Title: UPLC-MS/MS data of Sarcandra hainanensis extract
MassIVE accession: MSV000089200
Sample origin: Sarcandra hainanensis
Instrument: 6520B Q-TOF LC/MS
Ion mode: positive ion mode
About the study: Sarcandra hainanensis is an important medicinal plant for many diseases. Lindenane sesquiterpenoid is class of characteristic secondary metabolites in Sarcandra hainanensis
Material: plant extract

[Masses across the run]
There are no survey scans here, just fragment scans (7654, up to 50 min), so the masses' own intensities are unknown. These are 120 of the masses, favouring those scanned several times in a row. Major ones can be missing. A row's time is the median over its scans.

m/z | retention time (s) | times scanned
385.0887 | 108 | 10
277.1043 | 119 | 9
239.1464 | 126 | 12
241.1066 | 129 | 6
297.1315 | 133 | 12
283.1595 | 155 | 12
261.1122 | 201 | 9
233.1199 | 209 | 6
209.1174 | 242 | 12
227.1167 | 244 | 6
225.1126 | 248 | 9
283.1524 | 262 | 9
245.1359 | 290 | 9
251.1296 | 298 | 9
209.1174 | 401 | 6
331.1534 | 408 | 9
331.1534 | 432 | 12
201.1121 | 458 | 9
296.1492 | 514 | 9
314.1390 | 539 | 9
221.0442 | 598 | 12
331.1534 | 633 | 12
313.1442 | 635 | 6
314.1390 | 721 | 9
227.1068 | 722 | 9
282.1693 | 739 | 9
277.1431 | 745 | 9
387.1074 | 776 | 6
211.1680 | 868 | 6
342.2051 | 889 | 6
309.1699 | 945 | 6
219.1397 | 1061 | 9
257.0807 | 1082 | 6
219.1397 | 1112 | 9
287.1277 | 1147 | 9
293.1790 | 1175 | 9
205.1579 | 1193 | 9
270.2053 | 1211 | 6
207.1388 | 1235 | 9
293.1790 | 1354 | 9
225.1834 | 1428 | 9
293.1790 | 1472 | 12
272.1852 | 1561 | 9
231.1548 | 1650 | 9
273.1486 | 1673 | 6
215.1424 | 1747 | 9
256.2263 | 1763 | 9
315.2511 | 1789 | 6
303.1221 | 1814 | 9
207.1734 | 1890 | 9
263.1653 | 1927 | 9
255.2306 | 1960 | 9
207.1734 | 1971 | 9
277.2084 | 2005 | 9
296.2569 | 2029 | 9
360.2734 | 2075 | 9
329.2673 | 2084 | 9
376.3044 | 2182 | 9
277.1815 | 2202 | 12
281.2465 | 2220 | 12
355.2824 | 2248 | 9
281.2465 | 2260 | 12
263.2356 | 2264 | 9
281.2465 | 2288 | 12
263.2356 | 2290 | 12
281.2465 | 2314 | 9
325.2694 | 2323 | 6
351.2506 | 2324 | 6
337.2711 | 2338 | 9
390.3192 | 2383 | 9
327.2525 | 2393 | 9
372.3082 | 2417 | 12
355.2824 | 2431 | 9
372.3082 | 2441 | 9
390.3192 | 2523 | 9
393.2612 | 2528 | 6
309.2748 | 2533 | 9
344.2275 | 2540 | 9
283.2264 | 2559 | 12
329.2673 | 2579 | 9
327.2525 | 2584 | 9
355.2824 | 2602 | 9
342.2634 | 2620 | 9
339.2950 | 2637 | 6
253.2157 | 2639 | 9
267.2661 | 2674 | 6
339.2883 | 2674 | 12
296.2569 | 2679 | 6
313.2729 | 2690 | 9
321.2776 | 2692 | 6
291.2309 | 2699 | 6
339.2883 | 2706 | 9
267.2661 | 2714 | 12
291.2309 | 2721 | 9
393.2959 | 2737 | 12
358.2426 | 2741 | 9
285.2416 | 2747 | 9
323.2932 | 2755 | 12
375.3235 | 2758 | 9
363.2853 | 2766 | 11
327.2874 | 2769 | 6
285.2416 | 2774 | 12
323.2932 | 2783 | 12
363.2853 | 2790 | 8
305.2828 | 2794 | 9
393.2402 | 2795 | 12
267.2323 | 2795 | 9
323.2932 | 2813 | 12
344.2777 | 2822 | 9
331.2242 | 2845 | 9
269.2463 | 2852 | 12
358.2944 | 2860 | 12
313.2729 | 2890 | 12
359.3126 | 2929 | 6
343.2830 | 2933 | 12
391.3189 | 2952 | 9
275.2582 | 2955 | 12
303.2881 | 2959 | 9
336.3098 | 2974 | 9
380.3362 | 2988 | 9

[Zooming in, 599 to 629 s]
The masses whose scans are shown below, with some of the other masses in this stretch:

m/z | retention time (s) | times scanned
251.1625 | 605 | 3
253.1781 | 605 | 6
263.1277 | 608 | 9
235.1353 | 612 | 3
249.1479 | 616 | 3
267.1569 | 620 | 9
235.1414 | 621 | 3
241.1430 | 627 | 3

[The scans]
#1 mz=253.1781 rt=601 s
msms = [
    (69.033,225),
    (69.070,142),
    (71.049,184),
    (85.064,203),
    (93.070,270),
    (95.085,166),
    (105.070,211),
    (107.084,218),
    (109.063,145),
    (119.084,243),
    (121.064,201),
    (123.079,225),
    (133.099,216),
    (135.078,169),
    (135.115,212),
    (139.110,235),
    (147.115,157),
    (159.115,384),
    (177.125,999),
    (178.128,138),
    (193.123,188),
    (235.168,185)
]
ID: C15H25O3+; most likely C15H24O3 as [M+H]+. No structure assigned.
Annotated peaks:
69.033 = C4H5O+ (loss of C11H20O2)
69.070 = C5H9+ (loss of C10H16O3)
71.049 = C4H7O+ (loss of C11H18O2)
85.064 = C5H9O+ (loss of C10H16O2)
93.070 = C7H9+ (loss of C8H16O3)
95.085 = C7H11+ (loss of C8H14O3)
105.070 = C8H9+ (loss of C7H16O3)
107.084 = C8H11+ (loss of C7H14O3)
109.063 = C7H9O+ (loss of C8H16O2)
119.084 = C9H11+ (loss of C6H14O3)
121.064 = C8H9O+ (loss of C7H16O2)
123.079 = C8H11O+ (loss of C7H14O2)
135.115 = C10H15+ (loss of C5H10O3)
139.110 = C9H15O+ (loss of C6H10O2)
147.115 = C11H15+ (loss of C4H10O3)
159.115 = C12H15+
177.125 = C12H17O+ (loss of C3H8O2)
193.123 = C12H17O2+ (loss of C3H8O)
235.168 = C15H23O2+ (loss of H2O)

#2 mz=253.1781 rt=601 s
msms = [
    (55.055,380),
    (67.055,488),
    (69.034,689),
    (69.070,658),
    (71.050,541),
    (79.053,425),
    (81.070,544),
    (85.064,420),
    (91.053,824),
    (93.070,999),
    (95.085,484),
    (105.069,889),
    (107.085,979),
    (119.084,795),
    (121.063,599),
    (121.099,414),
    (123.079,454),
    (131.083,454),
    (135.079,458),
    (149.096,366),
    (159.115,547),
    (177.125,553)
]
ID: C15H25O3+; most likely C15H24O3 as [M+H]+. No structure assigned.
Annotated peaks:
55.055 = C4H7+ (loss of C11H18O3)
67.055 = C5H7+ (loss of C10H18O3)
69.034 = C4H5O+ (loss of C11H20O2)
69.070 = C5H9+ (loss of C10H16O3)
71.050 = C4H7O+ (loss of C11H18O2)
79.053 = C6H7+ (loss of C9H18O3)
81.070 = C6H9+ (loss of C9H16O3)
85.064 = C5H9O+ (loss of C10H16O2)
91.053 = C7H7+ (loss of C8H18O3)
93.070 = C7H9+ (loss of C8H16O3)
95.085 = C7H11+ (loss of C8H14O3)
105.069 = C8H9+ (loss of C7H16O3)
107.085 = C8H11+ (loss of C7H14O3)
119.084 = C9H11+ (loss of C6H14O3)
121.063 = C8H9O+ (loss of C7H16O2)
123.079 = C8H11O+ (loss of C7H14O2)
135.079 = C9H11O+ (loss of C6H14O2)
149.096 = C10H13O+ (loss of C5H12O2)
159.115 = C12H15+
177.125 = C12H17O+ (loss of C3H8O2)

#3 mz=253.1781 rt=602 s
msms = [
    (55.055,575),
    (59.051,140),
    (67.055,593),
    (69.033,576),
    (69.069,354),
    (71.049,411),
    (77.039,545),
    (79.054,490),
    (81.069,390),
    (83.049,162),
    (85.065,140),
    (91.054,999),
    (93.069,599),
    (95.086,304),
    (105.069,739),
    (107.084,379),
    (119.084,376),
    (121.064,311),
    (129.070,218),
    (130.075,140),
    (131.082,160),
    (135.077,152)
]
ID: C15H25O3+; most likely C15H24O3 as [M+H]+. No structure assigned.
Annotated peaks:
55.055 = C4H7+ (loss of C11H18O3)
67.055 = C5H7+ (loss of C10H18O3)
69.033 = C4H5O+ (loss of C11H20O2)
69.069 = C5H9+ (loss of C10H16O3)
71.049 = C4H7O+ (loss of C11H18O2)
77.039 = C6H5+ (loss of C9H20O3)
79.054 = C6H7+ (loss of C9H18O3)
81.069 = C6H9+ (loss of C9H16O3)
83.049 = C5H7O+ (loss of C10H18O2)
85.065 = C5H9O+ (loss of C10H16O2)
91.054 = C7H7+ (loss of C8H18O3)
93.069 = C7H9+ (loss of C8H16O3)
95.086 = C7H11+ (loss of C8H14O3)
105.069 = C8H9+ (loss of C7H16O3)
107.084 = C8H11+ (loss of C7H14O3)
119.084 = C9H11+ (loss of C6H14O3)
121.064 = C8H9O+ (loss of C7H16O2)

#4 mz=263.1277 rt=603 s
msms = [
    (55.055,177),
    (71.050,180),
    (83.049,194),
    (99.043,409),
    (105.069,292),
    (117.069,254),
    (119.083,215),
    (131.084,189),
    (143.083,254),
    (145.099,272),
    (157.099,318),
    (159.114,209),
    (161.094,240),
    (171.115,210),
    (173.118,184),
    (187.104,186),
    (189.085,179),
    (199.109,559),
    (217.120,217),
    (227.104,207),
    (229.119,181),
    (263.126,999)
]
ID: Composition C15H19O4+; not identified further.
Annotated peaks:
55.055 = C4H7+
71.050 = C4H7O+ (loss of C11H12O3)
83.049 = C5H7O+ (loss of C10H12O3)
99.043 = C5H7O2+ (loss of C10H12O2)
105.069 = C8H9+ (loss of C7H10O4)
117.069 = C9H9+ (loss of C6H10O4)
119.083 = C9H11+ (loss of C6H8O4)
157.099 = C12H13+ (loss of C3H6O4)
161.094 = C11H13O+ (loss of C4H6O3)
171.115 = C13H15+ (loss of C2H4O4)
199.109 = C14H15O+ (loss of CH2O2 + H2O)
217.120 = C14H17O2+ (loss of CH2O2)
227.104 = C15H15O2+ (loss of 2 H2O)
263.126 = C15H19O4+ precursor

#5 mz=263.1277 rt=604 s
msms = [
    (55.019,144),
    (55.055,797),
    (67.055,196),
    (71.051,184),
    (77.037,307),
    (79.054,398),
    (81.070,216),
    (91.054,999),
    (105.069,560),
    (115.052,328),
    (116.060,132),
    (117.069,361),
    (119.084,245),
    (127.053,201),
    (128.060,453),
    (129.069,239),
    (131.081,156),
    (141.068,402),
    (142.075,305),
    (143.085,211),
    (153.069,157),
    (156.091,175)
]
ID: C15H19O4+; most likely C15H18O4 as [M+H]+. No structure assigned. Class: Prenol lipids.
Annotated peaks:
55.055 = C4H7+
67.055 = C5H7+ (loss of C10H12O4)
77.037 = C6H5+ (loss of C9H14O4)
79.054 = C6H7+ (loss of C9H12O4)
81.070 = C6H9+ (loss of C9H10O4)
91.054 = C7H7+ (loss of C8H12O4)
105.069 = C8H9+ (loss of C7H10O4)
115.052 = C9H7+ (loss of C6H12O4)
117.069 = C9H9+ (loss of C6H10O4)
119.084 = C9H11+ (loss of C6H8O4)
127.053 = C10H7+ (loss of C5H12O4)
141.068 = C11H9+ (loss of C4H10O4)
143.085 = C11H11+ (loss of C4H8O4)
153.069 = C12H9+

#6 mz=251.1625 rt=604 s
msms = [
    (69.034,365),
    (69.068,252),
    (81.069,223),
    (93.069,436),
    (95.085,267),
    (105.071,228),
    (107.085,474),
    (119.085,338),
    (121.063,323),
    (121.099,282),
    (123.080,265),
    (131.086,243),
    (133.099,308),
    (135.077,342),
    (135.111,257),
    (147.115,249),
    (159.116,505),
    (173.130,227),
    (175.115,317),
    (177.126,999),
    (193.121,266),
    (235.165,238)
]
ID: C15H23O3+; most likely C15H22O3 as [M+H]+. No structure assigned.
Annotated peaks:
69.034 = C4H5O+ (loss of C11H18O2)
69.068 = C5H9+ (loss of C10H14O3)
81.069 = C6H9+ (loss of C9H14O3)
93.069 = C7H9+ (loss of C8H14O3)
95.085 = C7H11+ (loss of C8H12O3)
105.071 = C8H9+ (loss of C7H14O3)
107.085 = C8H11+ (loss of C7H12O3)
119.085 = C9H11+ (loss of C6H12O3)
121.063 = C8H9O+ (loss of C7H14O2)
123.080 = C8H11O+ (loss of C7H12O2)
147.115 = C11H15+ (loss of C4H8O3)
159.116 = C12H15+ (loss of C3H8O3)
173.130 = C13H17+ (loss of C2H6O3)
177.126 = C12H17O+ (loss of C3H6O2)
193.121 = C12H17O2+ (loss of C3H6O)

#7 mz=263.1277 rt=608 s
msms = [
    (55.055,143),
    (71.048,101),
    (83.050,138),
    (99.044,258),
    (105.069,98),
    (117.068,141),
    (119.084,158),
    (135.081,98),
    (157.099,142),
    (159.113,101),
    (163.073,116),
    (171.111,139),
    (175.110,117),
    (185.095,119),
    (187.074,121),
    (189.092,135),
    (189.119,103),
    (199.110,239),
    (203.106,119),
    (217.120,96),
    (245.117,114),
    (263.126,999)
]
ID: Composition C15H19O4+; not identified further.
Annotated peaks:
55.055 = C4H7+
71.048 = C4H7O+ (loss of C11H12O3)
83.050 = C5H7O+ (loss of C10H12O3)
99.044 = C5H7O2+ (loss of C10H12O2)
105.069 = C8H9+ (loss of C7H10O4)
117.068 = C9H9+ (loss of C6H10O4)
119.084 = C9H11+ (loss of C6H8O4)
135.081 = C9H11O+ (loss of C6H8O3)
163.073 = C10H11O2+ (loss of C5H8O2)
175.110 = C12H15O+ (loss of C3H4O3)
185.095 = C13H13O+ (loss of C2H6O3)
187.074 = C12H11O2+ (loss of C3H8O2)
189.092 = C12H13O2+ (loss of C3H6O2)
199.110 = C14H15O+ (loss of CH2O2 + H2O)
203.106 = C13H15O2+ (loss of C2H4O2)
217.120 = C14H17O2+ (loss of CH2O2)
245.117 = C15H17O3+ (loss of H2O)
263.126 = C15H19O4+ precursor

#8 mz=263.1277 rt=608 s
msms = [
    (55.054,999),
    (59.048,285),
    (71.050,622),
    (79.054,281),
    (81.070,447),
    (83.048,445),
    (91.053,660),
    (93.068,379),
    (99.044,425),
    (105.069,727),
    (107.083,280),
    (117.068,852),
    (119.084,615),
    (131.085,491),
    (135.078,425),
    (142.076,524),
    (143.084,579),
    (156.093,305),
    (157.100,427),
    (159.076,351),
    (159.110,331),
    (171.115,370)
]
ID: C15H19O4+; most likely C15H18O4 as [M+H]+. No structure assigned.
Annotated peaks:
55.054 = C4H7+
59.048 = C3H7O+
71.050 = C4H7O+ (loss of C11H12O3)
79.054 = C6H7+ (loss of C9H12O4)
81.070 = C6H9+ (loss of C9H10O4)
83.048 = C5H7O+ (loss of C10H12O3)
91.053 = C7H7+ (loss of C8H12O4)
93.068 = C7H9+ (loss of C8H10O4)
99.044 = C5H7O2+ (loss of C10H12O2)
105.069 = C8H9+ (loss of C7H10O4)
117.068 = C9H9+ (loss of C6H10O4)
119.084 = C9H11+ (loss of C6H8O4)
143.084 = C11H11+ (loss of C4H8O4)
157.100 = C12H13+ (loss of C3H6O4)
171.115 = C13H15+ (loss of C2H4O4)

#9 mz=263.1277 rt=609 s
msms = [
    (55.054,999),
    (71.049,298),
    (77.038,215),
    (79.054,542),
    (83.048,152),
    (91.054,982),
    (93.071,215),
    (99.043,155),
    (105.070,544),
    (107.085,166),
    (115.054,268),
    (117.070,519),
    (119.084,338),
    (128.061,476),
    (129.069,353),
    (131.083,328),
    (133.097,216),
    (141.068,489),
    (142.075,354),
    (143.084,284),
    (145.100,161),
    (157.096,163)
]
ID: C15H19O4+; most likely C15H18O4 as [M+H]+. No structure assigned. Class: Prenol lipids.
Annotated peaks:
55.054 = C4H7+
71.049 = C4H7O+ (loss of C11H12O3)
77.038 = C6H5+ (loss of C9H14O4)
79.054 = C6H7+ (loss of C9H12O4)
83.048 = C5H7O+ (loss of C10H12O3)
91.054 = C7H7+ (loss of C8H12O4)
93.071 = C7H9+ (loss of C8H10O4)
99.043 = C5H7O2+ (loss of C10H12O2)
105.070 = C8H9+ (loss of C7H10O4)
107.085 = C8H11+ (loss of C7H8O4)
115.054 = C9H7+ (loss of C6H12O4)
117.070 = C9H9+ (loss of C6H10O4)
119.084 = C9H11+ (loss of C6H8O4)
143.084 = C11H11+ (loss of C4H8O4)

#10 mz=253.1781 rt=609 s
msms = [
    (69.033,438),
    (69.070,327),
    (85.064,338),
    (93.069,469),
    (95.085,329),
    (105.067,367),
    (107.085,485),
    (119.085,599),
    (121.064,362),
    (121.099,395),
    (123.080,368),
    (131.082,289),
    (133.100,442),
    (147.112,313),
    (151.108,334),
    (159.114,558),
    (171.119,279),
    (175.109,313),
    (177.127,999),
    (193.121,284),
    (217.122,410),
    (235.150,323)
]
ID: C15H25O3+; most likely C15H24O3 as [M+H]+. No structure assigned.
Annotated peaks:
69.033 = C4H5O+ (loss of C11H20O2)
69.070 = C5H9+ (loss of C10H16O3)
85.064 = C5H9O+ (loss of C10H16O2)
93.069 = C7H9+ (loss of C8H16O3)
95.085 = C7H11+ (loss of C8H14O3)
107.085 = C8H11+ (loss of C7H14O3)
119.085 = C9H11+ (loss of C6H14O3)
121.064 = C8H9O+ (loss of C7H16O2)
123.080 = C8H11O+ (loss of C7H14O2)
159.114 = C12H15+
175.109 = C12H15O+
177.127 = C12H17O+ (loss of C3H8O2)
193.121 = C12H17O2+ (loss of C3H8O)

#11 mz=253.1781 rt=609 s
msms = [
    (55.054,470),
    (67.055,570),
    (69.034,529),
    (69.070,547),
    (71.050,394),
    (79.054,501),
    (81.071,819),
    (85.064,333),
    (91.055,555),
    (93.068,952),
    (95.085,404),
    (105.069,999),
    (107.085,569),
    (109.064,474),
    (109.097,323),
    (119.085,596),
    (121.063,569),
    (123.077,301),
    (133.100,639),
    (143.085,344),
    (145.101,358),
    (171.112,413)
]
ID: C15H25O3+; most likely C15H24O3 as [M+H]+. No structure assigned.
Annotated peaks:
55.054 = C4H7+ (loss of C11H18O3)
67.055 = C5H7+ (loss of C10H18O3)
69.034 = C4H5O+ (loss of C11H20O2)
69.070 = C5H9+ (loss of C10H16O3)
71.050 = C4H7O+ (loss of C11H18O2)
79.054 = C6H7+ (loss of C9H18O3)
81.071 = C6H9+ (loss of C9H16O3)
85.064 = C5H9O+ (loss of C10H16O2)
91.055 = C7H7+ (loss of C8H18O3)
93.068 = C7H9+ (loss of C8H16O3)
95.085 = C7H11+ (loss of C8H14O3)
105.069 = C8H9+ (loss of C7H16O3)
107.085 = C8H11+ (loss of C7H14O3)
109.064 = C7H9O+ (loss of C8H16O2)
119.085 = C9H11+ (loss of C6H14O3)
121.063 = C8H9O+ (loss of C7H16O2)

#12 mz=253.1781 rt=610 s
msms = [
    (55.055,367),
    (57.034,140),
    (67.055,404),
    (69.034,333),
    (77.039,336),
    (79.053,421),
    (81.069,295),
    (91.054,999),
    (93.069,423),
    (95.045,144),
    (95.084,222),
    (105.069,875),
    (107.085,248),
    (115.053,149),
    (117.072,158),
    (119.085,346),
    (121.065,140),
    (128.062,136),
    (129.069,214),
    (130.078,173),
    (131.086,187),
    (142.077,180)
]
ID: C15H25O3+; most likely C15H24O3 as [M+H]+. No structure assigned.
Annotated peaks:
55.055 = C4H7+ (loss of C11H18O3)
57.034 = C3H5O+ (loss of C12H20O2)
67.055 = C5H7+ (loss of C10H18O3)
69.034 = C4H5O+ (loss of C11H20O2)
77.039 = C6H5+ (loss of C9H20O3)
79.053 = C6H7+ (loss of C9H18O3)
81.069 = C6H9+ (loss of C9H16O3)
91.054 = C7H7+ (loss of C8H18O3)
93.069 = C7H9+ (loss of C8H16O3)
95.084 = C7H11+ (loss of C8H14O3)
105.069 = C8H9+ (loss of C7H16O3)
107.085 = C8H11+ (loss of C7H14O3)
115.053 = C9H7+
119.085 = C9H11+ (loss of C6H14O3)
121.065 = C8H9O+ (loss of C7H16O2)

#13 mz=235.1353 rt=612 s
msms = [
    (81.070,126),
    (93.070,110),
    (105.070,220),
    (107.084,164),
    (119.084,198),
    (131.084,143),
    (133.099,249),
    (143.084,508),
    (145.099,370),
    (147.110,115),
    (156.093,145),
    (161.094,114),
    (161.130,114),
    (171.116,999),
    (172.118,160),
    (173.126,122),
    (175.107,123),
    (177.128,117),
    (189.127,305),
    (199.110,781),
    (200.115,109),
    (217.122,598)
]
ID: Formula: undetermined. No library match.

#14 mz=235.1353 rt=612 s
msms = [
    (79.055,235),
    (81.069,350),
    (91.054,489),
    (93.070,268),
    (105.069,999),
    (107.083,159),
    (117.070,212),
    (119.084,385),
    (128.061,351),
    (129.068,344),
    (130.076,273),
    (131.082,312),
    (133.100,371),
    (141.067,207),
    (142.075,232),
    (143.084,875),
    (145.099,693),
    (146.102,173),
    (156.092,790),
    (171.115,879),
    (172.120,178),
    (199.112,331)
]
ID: Low-mass fragments fit 93.070 C7H9+, 79.055 C6H7+. Formula: undetermined. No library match.

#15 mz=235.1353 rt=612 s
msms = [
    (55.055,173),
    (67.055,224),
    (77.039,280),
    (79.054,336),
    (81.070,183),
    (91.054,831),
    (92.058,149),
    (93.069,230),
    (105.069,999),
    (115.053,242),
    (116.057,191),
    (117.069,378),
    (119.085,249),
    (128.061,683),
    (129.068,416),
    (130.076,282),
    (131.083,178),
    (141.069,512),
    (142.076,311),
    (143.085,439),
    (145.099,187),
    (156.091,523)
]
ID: Low-mass fragments fit 67.055 C5H7+, 55.055 C4H7+. Ranked ion formulas (unconfirmed): C11H23O3S+ 0.24. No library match.

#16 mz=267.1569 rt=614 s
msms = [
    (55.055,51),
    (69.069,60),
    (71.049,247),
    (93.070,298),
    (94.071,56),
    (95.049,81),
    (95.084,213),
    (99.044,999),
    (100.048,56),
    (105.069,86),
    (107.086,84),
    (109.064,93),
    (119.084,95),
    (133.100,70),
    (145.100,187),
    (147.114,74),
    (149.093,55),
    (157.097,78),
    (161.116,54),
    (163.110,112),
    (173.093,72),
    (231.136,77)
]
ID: Composition C15H23O4+; not identified further.
Annotated peaks:
55.055 = C4H7+
69.069 = C5H9+ (loss of C10H14O4)
71.049 = C4H7O+ (loss of C11H16O3)
93.070 = C7H9+ (loss of C8H14O4)
95.049 = C6H7O+ (loss of C9H16O3)
95.084 = C7H11+ (loss of C8H12O4)
99.044 = C5H7O2+ (loss of C10H16O2)
105.069 = C8H9+ (loss of C7H14O4)
107.086 = C8H11+ (loss of C7H12O4)
109.064 = C7H9O+ (loss of C8H14O3)
119.084 = C9H11+ (loss of C6H12O4)
161.116 = C8H17O3+ (loss of C7H6O)
163.110 = C11H15O+ (loss of C4H8O3)
231.136 = C15H19O2+ (loss of 2 H2O)

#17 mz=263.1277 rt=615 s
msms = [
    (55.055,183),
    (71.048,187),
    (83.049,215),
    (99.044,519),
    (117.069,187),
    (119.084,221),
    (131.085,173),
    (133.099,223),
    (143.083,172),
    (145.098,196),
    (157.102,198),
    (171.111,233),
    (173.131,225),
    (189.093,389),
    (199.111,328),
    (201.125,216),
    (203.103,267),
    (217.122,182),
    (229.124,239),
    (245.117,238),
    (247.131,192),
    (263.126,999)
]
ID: Composition C15H19O4+; not identified further.
Annotated peaks:
55.055 = C4H7+
71.048 = C4H7O+ (loss of C11H12O3)
83.049 = C5H7O+ (loss of C10H12O3)
99.044 = C5H7O2+ (loss of C10H12O2)
117.069 = C9H9+ (loss of C6H10O4)
119.084 = C9H11+ (loss of C6H8O4)
143.083 = C11H11+ (loss of C4H8O4)
173.131 = C13H17+ (loss of C2H2O4)
199.111 = C14H15O+ (loss of CH2O2 + H2O)
201.125 = C14H17O+ (loss of CH2O3)
217.122 = C14H17O2+ (loss of CH2O2)
245.117 = C15H17O3+ (loss of H2O)
263.126 = C15H19O4+ precursor

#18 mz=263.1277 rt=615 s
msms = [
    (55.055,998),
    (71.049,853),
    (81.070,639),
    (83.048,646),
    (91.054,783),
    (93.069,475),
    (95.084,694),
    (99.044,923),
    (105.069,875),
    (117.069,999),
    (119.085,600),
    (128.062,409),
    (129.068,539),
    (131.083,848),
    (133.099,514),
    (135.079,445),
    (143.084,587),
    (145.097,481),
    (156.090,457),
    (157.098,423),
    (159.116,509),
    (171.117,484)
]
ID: C15H19O4+; most likely C15H18O4 as [M+H]+. No structure assigned.
Annotated peaks:
55.055 = C4H7+
71.049 = C4H7O+ (loss of C11H12O3)
81.070 = C6H9+ (loss of C9H10O4)
83.048 = C5H7O+ (loss of C10H12O3)
91.054 = C7H7+ (loss of C8H12O4)
93.069 = C7H9+ (loss of C8H10O4)
95.084 = C7H11+ (loss of C8H8O4)
99.044 = C5H7O2+ (loss of C10H12O2)
105.069 = C8H9+ (loss of C7H10O4)
117.069 = C9H9+ (loss of C6H10O4)
119.085 = C9H11+ (loss of C6H8O4)
135.079 = C9H11O+ (loss of C6H8O3)
143.084 = C11H11+ (loss of C4H8O4)
159.116 = C12H15+ (loss of C3H4O4)
171.117 = C13H15+ (loss of C2H4O4)

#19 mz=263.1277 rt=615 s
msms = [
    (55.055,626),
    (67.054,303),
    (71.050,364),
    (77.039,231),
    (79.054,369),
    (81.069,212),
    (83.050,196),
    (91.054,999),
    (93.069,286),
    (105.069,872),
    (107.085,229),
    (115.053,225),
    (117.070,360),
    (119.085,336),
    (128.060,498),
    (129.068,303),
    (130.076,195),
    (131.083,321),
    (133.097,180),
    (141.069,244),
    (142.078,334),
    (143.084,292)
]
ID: C15H19O4+; most likely C15H18O4 as [M+H]+. No structure assigned. Class: Prenol lipids.
Annotated peaks:
55.055 = C4H7+
67.054 = C5H7+ (loss of C10H12O4)
71.050 = C4H7O+ (loss of C11H12O3)
77.039 = C6H5+ (loss of C9H14O4)
79.054 = C6H7+ (loss of C9H12O4)
81.069 = C6H9+ (loss of C9H10O4)
83.050 = C5H7O+ (loss of C10H12O3)
91.054 = C7H7+ (loss of C8H12O4)
93.069 = C7H9+ (loss of C8H10O4)
105.069 = C8H9+ (loss of C7H10O4)
107.085 = C8H11+ (loss of C7H8O4)
115.053 = C9H7+ (loss of C6H12O4)
117.070 = C9H9+ (loss of C6H10O4)
119.085 = C9H11+ (loss of C6H8O4)
141.069 = C11H9+ (loss of C4H10O4)
143.084 = C11H11+ (loss of C4H8O4)

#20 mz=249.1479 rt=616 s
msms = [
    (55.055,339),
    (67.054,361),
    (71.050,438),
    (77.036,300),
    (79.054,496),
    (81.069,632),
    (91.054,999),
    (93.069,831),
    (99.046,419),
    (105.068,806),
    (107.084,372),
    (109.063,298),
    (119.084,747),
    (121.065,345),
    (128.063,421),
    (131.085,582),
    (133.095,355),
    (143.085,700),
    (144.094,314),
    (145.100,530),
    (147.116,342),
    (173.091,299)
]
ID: Composition C15H21O3+; not identified further.
Annotated peaks:
55.055 = C4H7+ (loss of C11H14O3)
67.054 = C5H7+ (loss of C10H14O3)
79.054 = C6H7+ (loss of C9H14O3)
81.069 = C6H9+ (loss of C9H12O3)
91.054 = C7H7+ (loss of C8H14O3)
93.069 = C7H9+ (loss of C8H12O3)
105.068 = C8H9+ (loss of C7H12O3)
107.084 = C8H11+ (loss of C7H10O3)
109.063 = C7H9O+ (loss of C8H12O2)
119.084 = C9H11+ (loss of C6H10O3)
121.065 = C8H9O+ (loss of C7H12O2)
143.085 = C11H11+ (loss of C4H10O3)
147.116 = C11H15+ (loss of C4H6O3)

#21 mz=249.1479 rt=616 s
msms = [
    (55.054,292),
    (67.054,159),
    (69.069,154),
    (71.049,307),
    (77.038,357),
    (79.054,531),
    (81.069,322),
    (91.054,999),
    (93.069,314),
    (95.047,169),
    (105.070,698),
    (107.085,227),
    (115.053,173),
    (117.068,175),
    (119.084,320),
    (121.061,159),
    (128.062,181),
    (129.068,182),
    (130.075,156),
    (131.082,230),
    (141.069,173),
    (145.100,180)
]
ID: C15H21O3+; most likely C15H20O3 as [M+H]+. No structure assigned.
Annotated peaks:
55.054 = C4H7+ (loss of C11H14O3)
67.054 = C5H7+ (loss of C10H14O3)
69.069 = C5H9+ (loss of C10H12O3)
71.049 = C4H7O+ (loss of C11H14O2)
77.038 = C6H5+ (loss of C9H16O3)
79.054 = C6H7+ (loss of C9H14O3)
81.069 = C6H9+ (loss of C9H12O3)
91.054 = C7H7+ (loss of C8H14O3)
93.069 = C7H9+ (loss of C8H12O3)
95.047 = C6H7O+ (loss of C9H14O2)
105.070 = C8H9+ (loss of C7H12O3)
107.085 = C8H11+ (loss of C7H10O3)
115.053 = C9H7+ (loss of C6H14O3)
119.084 = C9H11+ (loss of C6H10O3)

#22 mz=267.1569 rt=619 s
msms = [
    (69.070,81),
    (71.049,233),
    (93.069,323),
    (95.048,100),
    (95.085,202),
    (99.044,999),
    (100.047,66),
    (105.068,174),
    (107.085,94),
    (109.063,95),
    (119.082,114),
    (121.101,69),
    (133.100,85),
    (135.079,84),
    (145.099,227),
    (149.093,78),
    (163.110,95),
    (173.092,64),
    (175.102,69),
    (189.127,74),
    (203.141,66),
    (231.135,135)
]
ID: Composition C15H23O4+; not identified further.
Annotated peaks:
69.070 = C5H9+ (loss of C10H14O4)
71.049 = C4H7O+ (loss of C11H16O3)
93.069 = C7H9+ (loss of C8H14O4)
95.048 = C6H7O+ (loss of C9H16O3)
95.085 = C7H11+ (loss of C8H12O4)
99.044 = C5H7O2+ (loss of C10H16O2)
105.068 = C8H9+ (loss of C7H14O4)
107.085 = C8H11+ (loss of C7H12O4)
109.063 = C7H9O+ (loss of C8H14O3)
135.079 = C9H11O+ (loss of C6H12O3)
163.110 = C11H15O+ (loss of C4H8O3)
189.127 = C13H17O+ (loss of C2H6O3)
203.141 = C14H19O+ (loss of CH2O2 + H2O)
231.135 = C15H19O2+ (loss of 2 H2O)

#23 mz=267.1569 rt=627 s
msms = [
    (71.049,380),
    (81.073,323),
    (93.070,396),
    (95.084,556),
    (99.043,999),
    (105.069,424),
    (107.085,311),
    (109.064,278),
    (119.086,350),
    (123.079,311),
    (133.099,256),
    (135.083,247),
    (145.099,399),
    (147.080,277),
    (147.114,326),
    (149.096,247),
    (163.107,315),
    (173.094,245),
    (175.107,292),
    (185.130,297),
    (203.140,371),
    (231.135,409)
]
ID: Composition C15H23O4+; not identified further.
Annotated peaks:
71.049 = C4H7O+ (loss of C11H16O3)
93.070 = C7H9+ (loss of C8H14O4)
95.084 = C7H11+ (loss of C8H12O4)
99.043 = C5H7O2+ (loss of C10H16O2)
105.069 = C8H9+ (loss of C7H14O4)
107.085 = C8H11+ (loss of C7H12O4)
109.064 = C7H9O+ (loss of C8H14O3)
119.086 = C9H11+ (loss of C6H12O4)
123.079 = C8H11O+ (loss of C7H12O3)
147.080 = C10H11O+ (loss of C5H12O3)
149.096 = C10H13O+ (loss of C5H10O3)
173.094 = C12H13O+
185.130 = C14H17+
231.135 = C15H19O2+ (loss of 2 H2O)

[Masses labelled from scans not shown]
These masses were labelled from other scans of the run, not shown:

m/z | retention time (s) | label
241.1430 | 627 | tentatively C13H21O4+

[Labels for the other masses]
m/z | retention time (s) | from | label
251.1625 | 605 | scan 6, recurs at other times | probably C15H22O3 [M+H]+ (perhaps background, or a peak's tail)
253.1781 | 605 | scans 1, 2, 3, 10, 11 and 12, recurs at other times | probably C15H24O3 [M+H]+ (perhaps background, or a peak's tail)
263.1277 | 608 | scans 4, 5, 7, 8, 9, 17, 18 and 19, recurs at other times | probably C15H18O4 [M+H]+ (perhaps background, or a peak's tail)
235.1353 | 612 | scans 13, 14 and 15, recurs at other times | unknown (perhaps background, or a peak's tail)
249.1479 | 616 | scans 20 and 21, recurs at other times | probably C15H20O3 [M+H]+ (perhaps background, or a peak's tail)
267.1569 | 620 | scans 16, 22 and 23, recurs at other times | C15H23O4+ (perhaps background, or a peak's tail)
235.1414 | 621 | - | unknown